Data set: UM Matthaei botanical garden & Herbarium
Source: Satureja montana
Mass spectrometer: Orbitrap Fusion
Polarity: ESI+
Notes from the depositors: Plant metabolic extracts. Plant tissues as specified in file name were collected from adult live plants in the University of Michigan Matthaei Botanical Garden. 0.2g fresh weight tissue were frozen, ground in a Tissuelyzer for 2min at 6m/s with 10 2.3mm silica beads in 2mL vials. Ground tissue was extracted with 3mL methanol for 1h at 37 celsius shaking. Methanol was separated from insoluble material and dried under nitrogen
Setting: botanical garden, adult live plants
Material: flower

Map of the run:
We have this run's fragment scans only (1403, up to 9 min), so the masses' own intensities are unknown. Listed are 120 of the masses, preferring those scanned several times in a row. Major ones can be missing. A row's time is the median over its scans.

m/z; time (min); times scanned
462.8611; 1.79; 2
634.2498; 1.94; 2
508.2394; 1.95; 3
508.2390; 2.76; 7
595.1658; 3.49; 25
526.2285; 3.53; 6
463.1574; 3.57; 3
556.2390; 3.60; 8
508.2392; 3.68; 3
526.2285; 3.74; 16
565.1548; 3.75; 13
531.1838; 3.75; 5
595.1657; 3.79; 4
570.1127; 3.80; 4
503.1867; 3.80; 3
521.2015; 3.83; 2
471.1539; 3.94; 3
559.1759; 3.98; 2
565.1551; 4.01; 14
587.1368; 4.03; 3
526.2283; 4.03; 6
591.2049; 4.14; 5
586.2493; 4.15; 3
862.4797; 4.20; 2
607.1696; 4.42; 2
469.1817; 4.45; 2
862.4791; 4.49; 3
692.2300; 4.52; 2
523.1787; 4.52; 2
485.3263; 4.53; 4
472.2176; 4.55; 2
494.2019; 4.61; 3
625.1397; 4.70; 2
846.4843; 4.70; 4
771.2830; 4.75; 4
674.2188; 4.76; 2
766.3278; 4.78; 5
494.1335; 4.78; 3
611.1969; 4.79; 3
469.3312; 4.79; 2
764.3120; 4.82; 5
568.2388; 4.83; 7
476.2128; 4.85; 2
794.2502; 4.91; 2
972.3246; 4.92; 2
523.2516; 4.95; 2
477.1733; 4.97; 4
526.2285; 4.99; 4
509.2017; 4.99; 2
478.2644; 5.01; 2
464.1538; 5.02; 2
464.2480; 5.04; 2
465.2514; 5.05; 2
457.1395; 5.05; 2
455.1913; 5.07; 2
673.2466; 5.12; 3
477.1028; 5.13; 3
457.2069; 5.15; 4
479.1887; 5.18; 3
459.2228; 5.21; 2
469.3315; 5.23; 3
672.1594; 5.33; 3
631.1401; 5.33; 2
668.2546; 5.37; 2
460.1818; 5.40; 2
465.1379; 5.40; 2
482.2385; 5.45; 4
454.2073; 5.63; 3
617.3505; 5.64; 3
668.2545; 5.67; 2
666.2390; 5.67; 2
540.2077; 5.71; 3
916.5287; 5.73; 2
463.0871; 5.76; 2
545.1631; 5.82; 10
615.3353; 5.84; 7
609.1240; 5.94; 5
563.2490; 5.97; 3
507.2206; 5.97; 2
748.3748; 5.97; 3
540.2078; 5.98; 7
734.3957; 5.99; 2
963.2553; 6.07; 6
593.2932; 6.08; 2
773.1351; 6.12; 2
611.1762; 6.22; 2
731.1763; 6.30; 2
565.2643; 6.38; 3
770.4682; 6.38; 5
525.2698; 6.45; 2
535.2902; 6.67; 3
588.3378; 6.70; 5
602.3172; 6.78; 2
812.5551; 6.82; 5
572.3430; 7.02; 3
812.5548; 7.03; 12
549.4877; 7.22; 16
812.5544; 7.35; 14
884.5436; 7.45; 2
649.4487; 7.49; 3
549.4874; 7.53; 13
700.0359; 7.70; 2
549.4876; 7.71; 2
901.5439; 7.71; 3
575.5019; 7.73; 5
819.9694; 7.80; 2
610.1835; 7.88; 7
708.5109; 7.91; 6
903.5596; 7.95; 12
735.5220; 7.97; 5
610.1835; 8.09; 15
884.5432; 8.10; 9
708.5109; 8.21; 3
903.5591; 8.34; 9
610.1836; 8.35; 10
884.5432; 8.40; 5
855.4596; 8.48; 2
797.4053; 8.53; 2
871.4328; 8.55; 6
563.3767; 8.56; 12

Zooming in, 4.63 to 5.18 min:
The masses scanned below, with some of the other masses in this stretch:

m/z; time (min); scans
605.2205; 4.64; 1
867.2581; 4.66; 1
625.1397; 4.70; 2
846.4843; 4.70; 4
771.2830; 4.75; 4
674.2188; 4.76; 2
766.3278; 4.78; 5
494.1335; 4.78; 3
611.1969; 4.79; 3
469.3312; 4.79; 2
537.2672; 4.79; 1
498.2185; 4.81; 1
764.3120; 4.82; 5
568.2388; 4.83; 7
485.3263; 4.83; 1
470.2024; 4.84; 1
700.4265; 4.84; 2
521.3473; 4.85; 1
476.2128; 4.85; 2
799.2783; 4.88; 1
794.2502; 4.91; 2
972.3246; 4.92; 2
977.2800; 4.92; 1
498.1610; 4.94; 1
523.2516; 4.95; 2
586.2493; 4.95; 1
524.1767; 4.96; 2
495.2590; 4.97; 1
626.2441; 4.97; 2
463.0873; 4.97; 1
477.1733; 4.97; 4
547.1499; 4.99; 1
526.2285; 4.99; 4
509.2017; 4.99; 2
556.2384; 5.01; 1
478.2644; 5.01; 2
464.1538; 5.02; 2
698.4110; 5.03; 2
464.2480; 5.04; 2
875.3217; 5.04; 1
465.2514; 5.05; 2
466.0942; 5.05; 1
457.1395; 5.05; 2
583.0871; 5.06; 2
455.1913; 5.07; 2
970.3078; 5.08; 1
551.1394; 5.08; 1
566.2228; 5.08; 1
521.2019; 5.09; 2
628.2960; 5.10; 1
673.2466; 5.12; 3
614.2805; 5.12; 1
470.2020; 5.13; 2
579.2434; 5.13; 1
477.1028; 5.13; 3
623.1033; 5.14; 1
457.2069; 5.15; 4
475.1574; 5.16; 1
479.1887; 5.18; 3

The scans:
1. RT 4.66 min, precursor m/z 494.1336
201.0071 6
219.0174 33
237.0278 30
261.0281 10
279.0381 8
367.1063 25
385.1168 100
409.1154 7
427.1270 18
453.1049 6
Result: Formula candidates: C19H30NO10P2+, score 0.13. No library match.

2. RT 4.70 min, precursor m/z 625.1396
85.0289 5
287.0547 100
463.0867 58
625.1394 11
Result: Tentatively Luteolin 7-glucuronide-3'-glucoside, O=C(O)C1OC(Oc2cc(O)c3c(=O)cc(-c4ccc(O)c(OC5OC(CO)C(O)C(O)C5O)c4)oc3c2)C(O)C(O)C1O or a related isomer (C27H28O17, [M+H]+).
Peak formulas, by exact mass:
625.1394 precursor
463.0867 C21H19O12+
287.0547 C15H11O6+
85.0289 C4H5O2+
Chance of each structure for C27H28O17 [M+H]+:
0.08 Luteolin 7-glucuronide-3'-glucoside, O=C(O)C1OC(Oc2cc(O)c3c(=O)cc(-c4ccc(O)c(OC5OC(CO)C(O)C(O)C5O)c4)oc3c2)C(O)C(O)C1O
0.07 Luteolin 4'-glucoside 7-galacturonide, O=C(O)C1OC(Oc2cc(O)c3c(=O)cc(-c4ccc(OC5OC(CO)C(O)C(O)C5O)c(O)c4)oc3c2)C(O)C(O)C1O
0.85 not listed

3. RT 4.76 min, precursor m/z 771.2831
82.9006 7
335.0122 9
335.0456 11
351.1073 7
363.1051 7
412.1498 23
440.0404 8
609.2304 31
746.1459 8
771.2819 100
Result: C37H48NaO16+; most likely C37H48O16 as [M+Na]+. No structure assigned. This scan alone may not settle the call.
Peak formulas, by exact mass:
771.2819 precursor
609.2304 C31H38NaO11+
440.0404 C12H17NaO16+•
363.1051 C16H20NaO8+
351.1073 C17H19O8+
Chance of each structure for C37H48O16 [M+Na]+:
0.09 COc1cc(C(OC2OC(CO)C(O)C(O)C2O)C(CO)Oc2c(OC)cc(C3Oc4c(OC)cc(CCCO)cc4C3CO)cc2OC)ccc1O (in silico)
0.03 COc1cc(C(O)C(COC2OC(CO)C(O)C(O)C2O)Oc2c(OC)cc(C3Oc4c(OC)cc(CCCO)cc4C3CO)cc2OC)ccc1O (in silico)
0.88 not listed

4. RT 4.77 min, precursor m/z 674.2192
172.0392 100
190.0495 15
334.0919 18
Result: Formula candidates: C31H36N3O14+, score 0.08. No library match.

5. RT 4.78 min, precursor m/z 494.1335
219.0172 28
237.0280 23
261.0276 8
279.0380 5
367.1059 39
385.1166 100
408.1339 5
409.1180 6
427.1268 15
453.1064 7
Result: Formula candidates: C19H30NO10P2+, score 0.10. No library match.

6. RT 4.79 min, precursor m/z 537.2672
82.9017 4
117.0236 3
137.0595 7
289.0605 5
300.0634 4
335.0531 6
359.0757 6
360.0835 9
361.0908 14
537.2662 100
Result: Tentative composition C26H42NaO10+. This scan alone may not settle the call.

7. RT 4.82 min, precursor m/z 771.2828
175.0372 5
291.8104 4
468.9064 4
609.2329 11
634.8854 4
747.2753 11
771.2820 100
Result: Tentative composition C37H48NaO16+. This scan alone may not settle the call.

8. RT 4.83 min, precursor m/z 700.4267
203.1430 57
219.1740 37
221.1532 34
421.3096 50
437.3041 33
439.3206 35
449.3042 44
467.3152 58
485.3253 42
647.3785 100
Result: Likely CC1(C)CCC2(C(=O)OC3OC(CO)C(O)C(O)C3O)CCC3(C)C(=CCC4C5(C)CC(O)C(O)C(C)(CO)C5C(O)CC43C)C2C1O or a close isomer (C36H58O12, [M+NH4]+).
Peak formulas, by exact mass:
647.3785 C36H55O10+
221.1532 C14H21O2+
219.1740 C15H23O+
203.1430 C14H19O+

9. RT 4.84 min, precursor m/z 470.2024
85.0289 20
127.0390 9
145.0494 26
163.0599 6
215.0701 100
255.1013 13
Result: C22H32NO10+; most likely C22H28O10 as [M+NH4]+. No structure assigned.
Peak formulas, by exact mass:
255.1013 C16H15O3+
215.0701 C13H11O3+
163.0599 C6H11O5+
145.0494 C6H9O4+
127.0390 C6H7O3+
85.0289 C4H5O2+

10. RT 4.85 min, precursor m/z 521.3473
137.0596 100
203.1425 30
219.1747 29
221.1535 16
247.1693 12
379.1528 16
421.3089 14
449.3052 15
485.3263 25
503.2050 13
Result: Tentative composition C30H49O7+.
Peak formulas, by exact mass:
485.3263 C30H45O5+
449.3052 C30H41O3+
421.3089 C29H41O2+
247.1693 C16H23O2+
221.1535 C14H21O2+
219.1747 C15H23O+
203.1425 C14H19O+
137.0596 C8H9O2+

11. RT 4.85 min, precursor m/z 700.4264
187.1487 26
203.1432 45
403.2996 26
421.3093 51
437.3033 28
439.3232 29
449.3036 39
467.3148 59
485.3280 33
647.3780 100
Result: Likely CC1(C)CCC2(C(=O)OC3OC(CO)C(O)C(O)C3O)CCC3(C)C(=CCC4C5(C)CC(O)C(O)C(C)(CO)C5C(O)CC43C)C2C1O or a close isomer (C36H58O12, [M+NH4]+). Likely class: Prenol lipids.
Peak formulas, by exact mass:
647.3780 C36H55O10+
203.1432 C14H19O+
187.1487 C14H19+

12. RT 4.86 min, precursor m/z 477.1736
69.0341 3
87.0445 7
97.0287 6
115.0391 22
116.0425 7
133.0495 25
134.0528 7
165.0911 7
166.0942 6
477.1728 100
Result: Tentative composition C22H30NaO10+.
Peak formulas, by exact mass:
477.1728 precursor
165.0911 C10H13O2+
133.0495 C5H9O4+
115.0391 C5H7O3+
97.0287 C5H5O2+
87.0445 C4H7O2+
69.0341 C4H5O+

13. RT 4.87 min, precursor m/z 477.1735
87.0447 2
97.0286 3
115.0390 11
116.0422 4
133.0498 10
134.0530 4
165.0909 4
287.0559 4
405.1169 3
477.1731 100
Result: Tentative composition C22H30NaO10+.
Peak formulas, by exact mass:
477.1731 precursor
165.0909 C10H13O2+
133.0498 C5H9O4+
115.0390 C5H7O3+
97.0286 C5H5O2+
87.0447 C4H7O2+

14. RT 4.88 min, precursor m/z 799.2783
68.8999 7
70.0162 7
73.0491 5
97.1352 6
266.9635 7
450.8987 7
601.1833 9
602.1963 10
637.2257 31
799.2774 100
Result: The ion is C38H48NaO17+. This scan alone may not settle the call.

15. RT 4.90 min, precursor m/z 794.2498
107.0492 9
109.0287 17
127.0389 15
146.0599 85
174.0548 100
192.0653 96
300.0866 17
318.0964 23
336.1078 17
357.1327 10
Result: Tentative composition C36H44NO19+.
Peak formulas, by exact mass:
357.1327 C20H21O6+
336.1078 C16H18NO7+
318.0964 C16H16NO6+
300.0866 C16H14NO5+
192.0653 C10H10NO3+
174.0548 C10H8NO2+
146.0599 C9H8NO+
127.0389 C6H7O3+
109.0287 C6H5O2+
107.0492 C7H7O+

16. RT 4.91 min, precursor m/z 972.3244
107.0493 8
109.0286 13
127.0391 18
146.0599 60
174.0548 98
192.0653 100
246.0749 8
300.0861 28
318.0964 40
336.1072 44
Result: Fragments with one fitting formula: 127.0391 C6H7O3+, 109.0286 C6H5O2+, 107.0493 C7H7O+. Formula: undetermined. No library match.

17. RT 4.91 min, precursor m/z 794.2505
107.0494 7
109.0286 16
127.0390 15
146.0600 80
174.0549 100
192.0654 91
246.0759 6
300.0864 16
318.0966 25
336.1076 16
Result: Tentative composition C36H44NO19+.
Peak formulas, by exact mass:
336.1076 C16H18NO7+
318.0966 C16H16NO6+
300.0864 C16H14NO5+
246.0759 C13H12NO4+
192.0654 C10H10NO3+
174.0549 C10H8NO2+
146.0600 C9H8NO+
127.0390 C6H7O3+
109.0286 C6H5O2+
107.0494 C7H7O+

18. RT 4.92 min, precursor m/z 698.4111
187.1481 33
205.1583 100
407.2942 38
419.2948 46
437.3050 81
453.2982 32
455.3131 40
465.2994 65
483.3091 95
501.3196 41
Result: Tentatively CC1(C)CCC2(C(=O)OC3OC(CO)C(O)C(O)C3O)CCC3(C)C(=CCC4C5(C)CC(O)C(O)C(C)(OC=O)C5CCC43C)C2C1O or a related isomer (C36H56O12, [M+NH4]+).
Peak formulas, by exact mass:
501.3196 C30H45O6+
455.3131 C29H43O4+
205.1583 C14H21O+
187.1481 C14H19+

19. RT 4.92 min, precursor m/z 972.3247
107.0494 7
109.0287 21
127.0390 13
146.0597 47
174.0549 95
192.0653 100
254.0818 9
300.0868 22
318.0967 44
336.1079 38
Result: Fragments with one fitting formula: 127.0390 C6H7O3+, 109.0287 C6H5O2+, 107.0494 C7H7O+. Formula: undetermined. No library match.

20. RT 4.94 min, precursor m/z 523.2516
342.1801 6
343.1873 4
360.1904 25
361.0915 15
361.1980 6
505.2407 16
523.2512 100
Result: Tentative composition C25H40NaO10+. This ion alone may not settle the call.
Peak formulas, by exact mass:
523.2512 precursor
505.2407 C25H38NaO9+
361.1980 C19H30NaO5+
360.1904 C19H29NaO5+•
343.1873 C19H28NaO4+
342.1801 C19H27NaO4+•

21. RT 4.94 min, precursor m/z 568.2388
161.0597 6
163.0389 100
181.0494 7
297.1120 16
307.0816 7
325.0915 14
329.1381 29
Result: C27H38NO12+; most likely C27H34O12 as [M+NH4]+. No structure assigned.
Peak formulas, by exact mass:
329.1381 C19H21O5+
325.0915 C15H17O8+
307.0816 C15H15O7+
297.1120 C18H17O4+
181.0494 C9H9O4+
163.0389 C9H7O3+
161.0597 C10H9O2+
Chance of each structure for C27H34O12 [M+NH4]+:
0.20 O=C(O)CC1CCC(=O)C1CC=CCCOC1OC(COC(=O)C=Cc2ccc(O)c(O)c2)C(O)C(O)C1O
0.80 not listed

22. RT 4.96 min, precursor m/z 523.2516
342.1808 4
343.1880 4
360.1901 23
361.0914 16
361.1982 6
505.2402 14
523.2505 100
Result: Tentative composition C25H40NaO10+. This ion alone may not settle the call.
Peak formulas, by exact mass:
523.2505 precursor
505.2402 C25H38NaO9+
361.1982 C19H30NaO5+
360.1901 C19H29NaO5+•
343.1880 C19H28NaO4+
342.1808 C19H27NaO4+•

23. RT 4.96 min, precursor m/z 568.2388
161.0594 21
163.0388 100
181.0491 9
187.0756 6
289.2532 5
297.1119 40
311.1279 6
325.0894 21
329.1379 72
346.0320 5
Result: C27H38NO12+; most likely C27H34O12 as [M+NH4]+. No structure assigned.
Peak formulas, by exact mass:
329.1379 C19H21O5+
311.1279 C19H19O4+
297.1119 C18H17O4+
289.2532 C20H33O+
187.0756 C12H11O2+
181.0491 C9H9O4+
163.0388 C9H7O3+
161.0594 C10H9O2+
Chance of each structure for C27H34O12 [M+NH4]+:
0.20 O=C(O)CC1CCC(=O)C1CC=CCCOC1OC(COC(=O)C=Cc2ccc(O)c(O)c2)C(O)C(O)C1O
0.80 not listed

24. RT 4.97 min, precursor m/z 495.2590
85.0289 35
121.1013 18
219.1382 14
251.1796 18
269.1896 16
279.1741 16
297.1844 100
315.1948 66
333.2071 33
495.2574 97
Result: The ion is C26H39O9+.
Peak formulas, by exact mass:
495.2574 precursor
333.2071 C20H29O4+
315.1948 C20H27O3+
297.1844 C20H25O2+
269.1896 C19H25O+
251.1796 C19H23+
219.1382 C14H19O2+
121.1013 C9H13+
85.0289 C4H5O2+

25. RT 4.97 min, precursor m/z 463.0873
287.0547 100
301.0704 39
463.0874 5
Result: Tentative composition C21H19O12+.
Peak formulas, by exact mass:
463.0874 precursor
301.0704 C16H13O6+
287.0547 C15H11O6+
Chance of each structure:
0.15 Scutellarein-7-glucuronide, O=C(O)C1OC(Oc2cc3oc(-c4ccc(O)cc4)cc(=O)c3c(O)c2O)C(O)C(O)C1O as [M+H]+
0.08 O=C(O)C1OC(Oc2cc3c(O)cc(O)cc3[o+]c2-c2ccc(O)c(O)c2)C(O)C(O)C1O as [M]+
0.77 not listed

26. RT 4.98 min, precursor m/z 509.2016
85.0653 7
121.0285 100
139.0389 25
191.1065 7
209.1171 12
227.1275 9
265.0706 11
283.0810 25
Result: C25H33O11+; most likely C25H32O11 as [M+H]+. No structure assigned.
Peak formulas, by exact mass:
283.0810 C13H15O7+
265.0706 C13H13O6+
227.1275 C12H19O4+
209.1171 C12H17O3+
191.1065 C12H15O2+
139.0389 C7H7O3+
121.0285 C7H5O2+
85.0653 C5H9O+
Chance of each structure for C25H32O11 [M+H]+:
0.17 O=C(O)CC1CCC(=O)C1CC=CCCOC1OC(COC(=O)c2ccc(O)cc2)C(O)C(O)C1O (in silico)
0.83 not listed

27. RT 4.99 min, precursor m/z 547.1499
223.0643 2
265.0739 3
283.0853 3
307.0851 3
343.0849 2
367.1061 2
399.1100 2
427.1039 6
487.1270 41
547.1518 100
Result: Losses from the precursor: C2H4O2 to 487.1270. Formula candidates: C24H27N4O9S+, score 0.10. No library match.

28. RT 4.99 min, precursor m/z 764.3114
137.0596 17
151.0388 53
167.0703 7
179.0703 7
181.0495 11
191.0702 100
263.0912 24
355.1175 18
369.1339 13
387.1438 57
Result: Tentatively COc1cc(C2OC(c3cc(OC)c(OC(CO)C(O)c4ccc(OC5OC(CO)C(O)C(O)C5O)c(OC)c4)c(OC)c3)C3COCC23)ccc1O or a related isomer (C37H46O16, [M+NH4]+).
Peak formulas, by exact mass:
387.1438 C21H23O7+
369.1339 C21H21O6+
355.1175 C20H19O6+
263.0912 C14H15O5+
191.0702 C11H11O3+
181.0495 C9H9O4+
179.0703 C10H11O3+
167.0703 C9H11O3+
151.0388 C8H7O3+
137.0596 C8H9O2+

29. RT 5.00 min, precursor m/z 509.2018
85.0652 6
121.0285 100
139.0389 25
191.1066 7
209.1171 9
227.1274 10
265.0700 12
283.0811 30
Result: C25H33O11+; most likely C25H32O11 as [M+H]+. No structure assigned.
Peak formulas, by exact mass:
283.0811 C13H15O7+
265.0700 C13H13O6+
227.1274 C12H19O4+
209.1171 C12H17O3+
191.1066 C12H15O2+
139.0389 C7H7O3+
121.0285 C7H5O2+
85.0652 C5H9O+
Chance of each structure for C25H32O11 [M+H]+:
0.17 O=C(O)CC1CCC(=O)C1CC=CCCOC1OC(COC(=O)c2ccc(O)cc2)C(O)C(O)C1O (in silico)
0.83 not listed

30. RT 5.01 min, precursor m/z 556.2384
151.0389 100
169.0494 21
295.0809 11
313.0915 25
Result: C26H38NO12+; most likely C26H34O12 as [M+NH4]+. No structure assigned.
Peak formulas, by exact mass:
313.0915 C14H17O8+
295.0809 C14H15O7+
169.0494 C8H9O4+
151.0389 C8H7O3+

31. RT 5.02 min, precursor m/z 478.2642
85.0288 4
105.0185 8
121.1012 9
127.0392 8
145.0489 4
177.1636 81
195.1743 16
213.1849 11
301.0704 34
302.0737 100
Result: The ion is C22H40NO10+. This scan alone may not settle the call. Much of the strong signal is not assigned to this ion.

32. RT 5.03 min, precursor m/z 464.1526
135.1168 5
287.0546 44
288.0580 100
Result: Formula candidates: C17H26N3O12+, score 0.10. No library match.

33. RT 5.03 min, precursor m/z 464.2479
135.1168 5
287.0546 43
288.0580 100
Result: The ion is C21H38NO10+. This scan alone may not settle the call. Much of the strong signal is not assigned to this ion.

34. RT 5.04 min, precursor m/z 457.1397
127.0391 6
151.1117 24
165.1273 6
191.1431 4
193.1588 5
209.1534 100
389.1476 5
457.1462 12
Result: Fragments with one fitting formula: 151.1117 C10H15O+, 127.0391 C6H7O3+. Formula: undetermined. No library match.

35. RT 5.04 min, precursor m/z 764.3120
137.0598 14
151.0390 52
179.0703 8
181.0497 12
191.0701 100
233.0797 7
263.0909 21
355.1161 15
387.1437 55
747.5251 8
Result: Tentatively COc1cc(C2OC(c3cc(OC)c(OC(CO)C(O)c4ccc(OC5OC(CO)C(O)C(O)C5O)c(OC)c4)c(OC)c3)C3COCC23)ccc1O or a related isomer (C37H46O16, [M+NH4]+). Likely class: Lignan glycosides.
Peak formulas, by exact mass:
387.1437 C21H23O7+
355.1161 C20H19O6+
263.0909 C14H15O5+
233.0797 C13H13O4+
191.0701 C11H11O3+
181.0497 C9H9O4+
179.0703 C10H11O3+
151.0390 C8H7O3+
137.0598 C8H9O2+

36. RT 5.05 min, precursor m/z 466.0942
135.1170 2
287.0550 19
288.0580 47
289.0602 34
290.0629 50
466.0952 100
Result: Losses from the precursor: C6H8O6 to 290.0629. Formula candidates: C16H24N3O9S2+, score 0.32. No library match.

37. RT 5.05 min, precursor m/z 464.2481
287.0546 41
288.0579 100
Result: Tentative composition C21H38NO10+. This scan alone may not settle the call. Much of the strong signal is not assigned to this ion.

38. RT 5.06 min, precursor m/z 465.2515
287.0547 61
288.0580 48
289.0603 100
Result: Tentative composition C21H38NO10+. The selected precursor is its M+1 isotope peak.

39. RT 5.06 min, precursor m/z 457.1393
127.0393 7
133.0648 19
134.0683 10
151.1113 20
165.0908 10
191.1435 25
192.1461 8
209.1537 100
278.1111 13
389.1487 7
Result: Fragments with one fitting formula: 127.0393 C6H7O3+. Formula candidates: C18H25N4O8S+, score 0.17. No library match.

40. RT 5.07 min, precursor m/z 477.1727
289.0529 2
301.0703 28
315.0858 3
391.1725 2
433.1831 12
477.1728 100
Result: The ion is C22H30NaO10+. This scan alone may not settle the call.

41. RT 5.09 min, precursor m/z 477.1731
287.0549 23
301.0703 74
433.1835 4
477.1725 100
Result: Tentative composition C24H29O10+. This scan alone may not settle the call.
Peak formulas, by exact mass:
477.1725 precursor
433.1835 C23H29O8+
301.0703 C16H13O6+
287.0549 C15H11O6+

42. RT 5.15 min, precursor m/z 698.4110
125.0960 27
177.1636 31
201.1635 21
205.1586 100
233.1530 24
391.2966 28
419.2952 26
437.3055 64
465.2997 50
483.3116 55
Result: Tentatively CC1(C)CCC2(C(=O)OC3OC(CO)C(O)C(O)C3O)CCC3(C)C(=CCC4C5(C)CC(O)C(O)C(C)(OC=O)C5CCC43C)C2C1O or a related isomer (C36H56O12, [M+NH4]+).
Peak formulas, by exact mass:
233.1530 C15H21O2+
205.1586 C14H21O+
201.1635 C15H21+
177.1636 C13H21+
125.0960 C8H13O+

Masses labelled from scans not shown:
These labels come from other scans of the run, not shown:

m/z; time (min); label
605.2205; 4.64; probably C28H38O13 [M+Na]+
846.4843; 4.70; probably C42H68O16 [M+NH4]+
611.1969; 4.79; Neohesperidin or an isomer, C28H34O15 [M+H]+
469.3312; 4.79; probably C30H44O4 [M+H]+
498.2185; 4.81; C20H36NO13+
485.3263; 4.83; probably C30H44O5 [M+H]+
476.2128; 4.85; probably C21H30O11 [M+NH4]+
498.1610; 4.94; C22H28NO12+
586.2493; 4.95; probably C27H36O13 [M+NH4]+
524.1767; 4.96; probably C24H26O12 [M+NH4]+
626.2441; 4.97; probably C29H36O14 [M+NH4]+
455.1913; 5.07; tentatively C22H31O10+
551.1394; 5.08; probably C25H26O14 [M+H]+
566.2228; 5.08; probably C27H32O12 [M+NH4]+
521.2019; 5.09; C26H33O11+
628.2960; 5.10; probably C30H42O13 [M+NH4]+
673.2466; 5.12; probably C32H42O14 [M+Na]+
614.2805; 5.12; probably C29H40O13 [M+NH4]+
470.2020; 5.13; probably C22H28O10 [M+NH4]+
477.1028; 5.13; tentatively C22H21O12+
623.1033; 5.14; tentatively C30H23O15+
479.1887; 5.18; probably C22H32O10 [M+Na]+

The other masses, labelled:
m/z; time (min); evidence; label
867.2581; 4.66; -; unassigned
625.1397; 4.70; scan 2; tentatively Luteolin 7-glucuronide-3'-glucoside or an isomer, C27H28O17 [M+H]+
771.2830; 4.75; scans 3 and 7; probably C37H48O16 [M+Na]+
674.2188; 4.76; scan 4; unassigned
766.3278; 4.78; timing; probably [M+NH4]+ of the molecule that gives 771.2830 (C37H48O16)
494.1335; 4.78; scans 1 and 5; unassigned
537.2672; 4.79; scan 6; tentatively C26H42NaO10+
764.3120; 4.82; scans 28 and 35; tentatively COc1cc(C2OC(c3cc(OC)c(OC(CO)C(O)c4ccc(OC5OC(CO)C(O)C(O)C5O)c(OC)c4)c(OC)c3)C3COCC23)ccc1O or an isomer, C37H46O16 [M+NH4]+
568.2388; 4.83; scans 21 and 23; probably C27H34O12 [M+NH4]+
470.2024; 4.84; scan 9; probably C22H28O10 [M+NH4]+
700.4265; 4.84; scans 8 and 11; likely CC1(C)CCC2(C(=O)OC3OC(CO)C(O)C(O)C3O)CCC3(C)C(=CCC4C5(C)CC(O)C(O)C(C)(CO)C5C(O)CC43C)C2C1O or an isomer, C36H58O12 [M+NH4]+
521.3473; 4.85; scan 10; tentatively C30H49O7+
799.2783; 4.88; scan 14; probably C38H48NaO17+
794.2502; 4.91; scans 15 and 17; tentatively C36H44NO19+
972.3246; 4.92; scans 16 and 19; unassigned
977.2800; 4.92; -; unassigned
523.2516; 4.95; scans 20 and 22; tentatively C25H40NaO10+
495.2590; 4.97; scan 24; C26H39O9+
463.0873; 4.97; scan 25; tentatively C21H19O12+
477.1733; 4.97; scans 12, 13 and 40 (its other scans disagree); tentatively C22H30NaO10+
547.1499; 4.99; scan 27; unassigned
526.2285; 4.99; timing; probably [M+NH4]+ of the molecule that gives 509.2017 (C25H32O11)
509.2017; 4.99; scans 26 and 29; probably C25H32O11 [M+H]+
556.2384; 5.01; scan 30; probably C26H34O12 [M+NH4]+
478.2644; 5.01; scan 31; probably C22H40NO10+ (the spectrum may be mixed)
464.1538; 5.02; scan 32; unassigned
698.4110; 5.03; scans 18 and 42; tentatively CC1(C)CCC2(C(=O)OC3OC(CO)C(O)C(O)C3O)CCC3(C)C(=CCC4C5(C)CC(O)C(O)C(C)(OC=O)C5CCC43C)C2C1O or an isomer, C36H56O12 [M+NH4]+
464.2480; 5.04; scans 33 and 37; probably C21H38NO10+ (the spectrum may be mixed)
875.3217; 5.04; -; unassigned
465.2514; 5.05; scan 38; perhaps an isotope peak of C21H38NO10+
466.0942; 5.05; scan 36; unassigned
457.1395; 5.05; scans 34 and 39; unassigned
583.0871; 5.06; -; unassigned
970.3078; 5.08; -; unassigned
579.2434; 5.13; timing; probably [M+H-H2O]+ of the molecule that gives 614.2805 (C29H40O13)
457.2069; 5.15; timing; probably [M+H]+ of the molecule that gives 479.1887 (C22H32O10)
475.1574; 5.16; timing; probably [M+Na]+ of the molecule that gives 470.2020 (C22H28O10)

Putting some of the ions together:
- At 4.75 min, 2 masses probably come from one molecule, C37H48O16: 771.2830 [M+Na]+ and 766.3278 [M+NH4]+.
- At 4.99 min, 2 masses probably come from one molecule, C25H32O11: 509.2017 [M+H]+ and 526.2285 [M+NH4]+.
- At 5.12 min, 2 masses probably come from one molecule, C29H40O13: 614.2805 [M+NH4]+ and 579.2434 [M+H-H2O]+.
- At 5.13 min, 2 masses probably come from one molecule, C22H28O10: 470.2020 [M+NH4]+ and 475.1574 [M+Na]+.
- At 5.18 min, 2 masses probably come from one molecule, C22H32O10: 479.1887 [M+Na]+ and 457.2069 [M+H]+.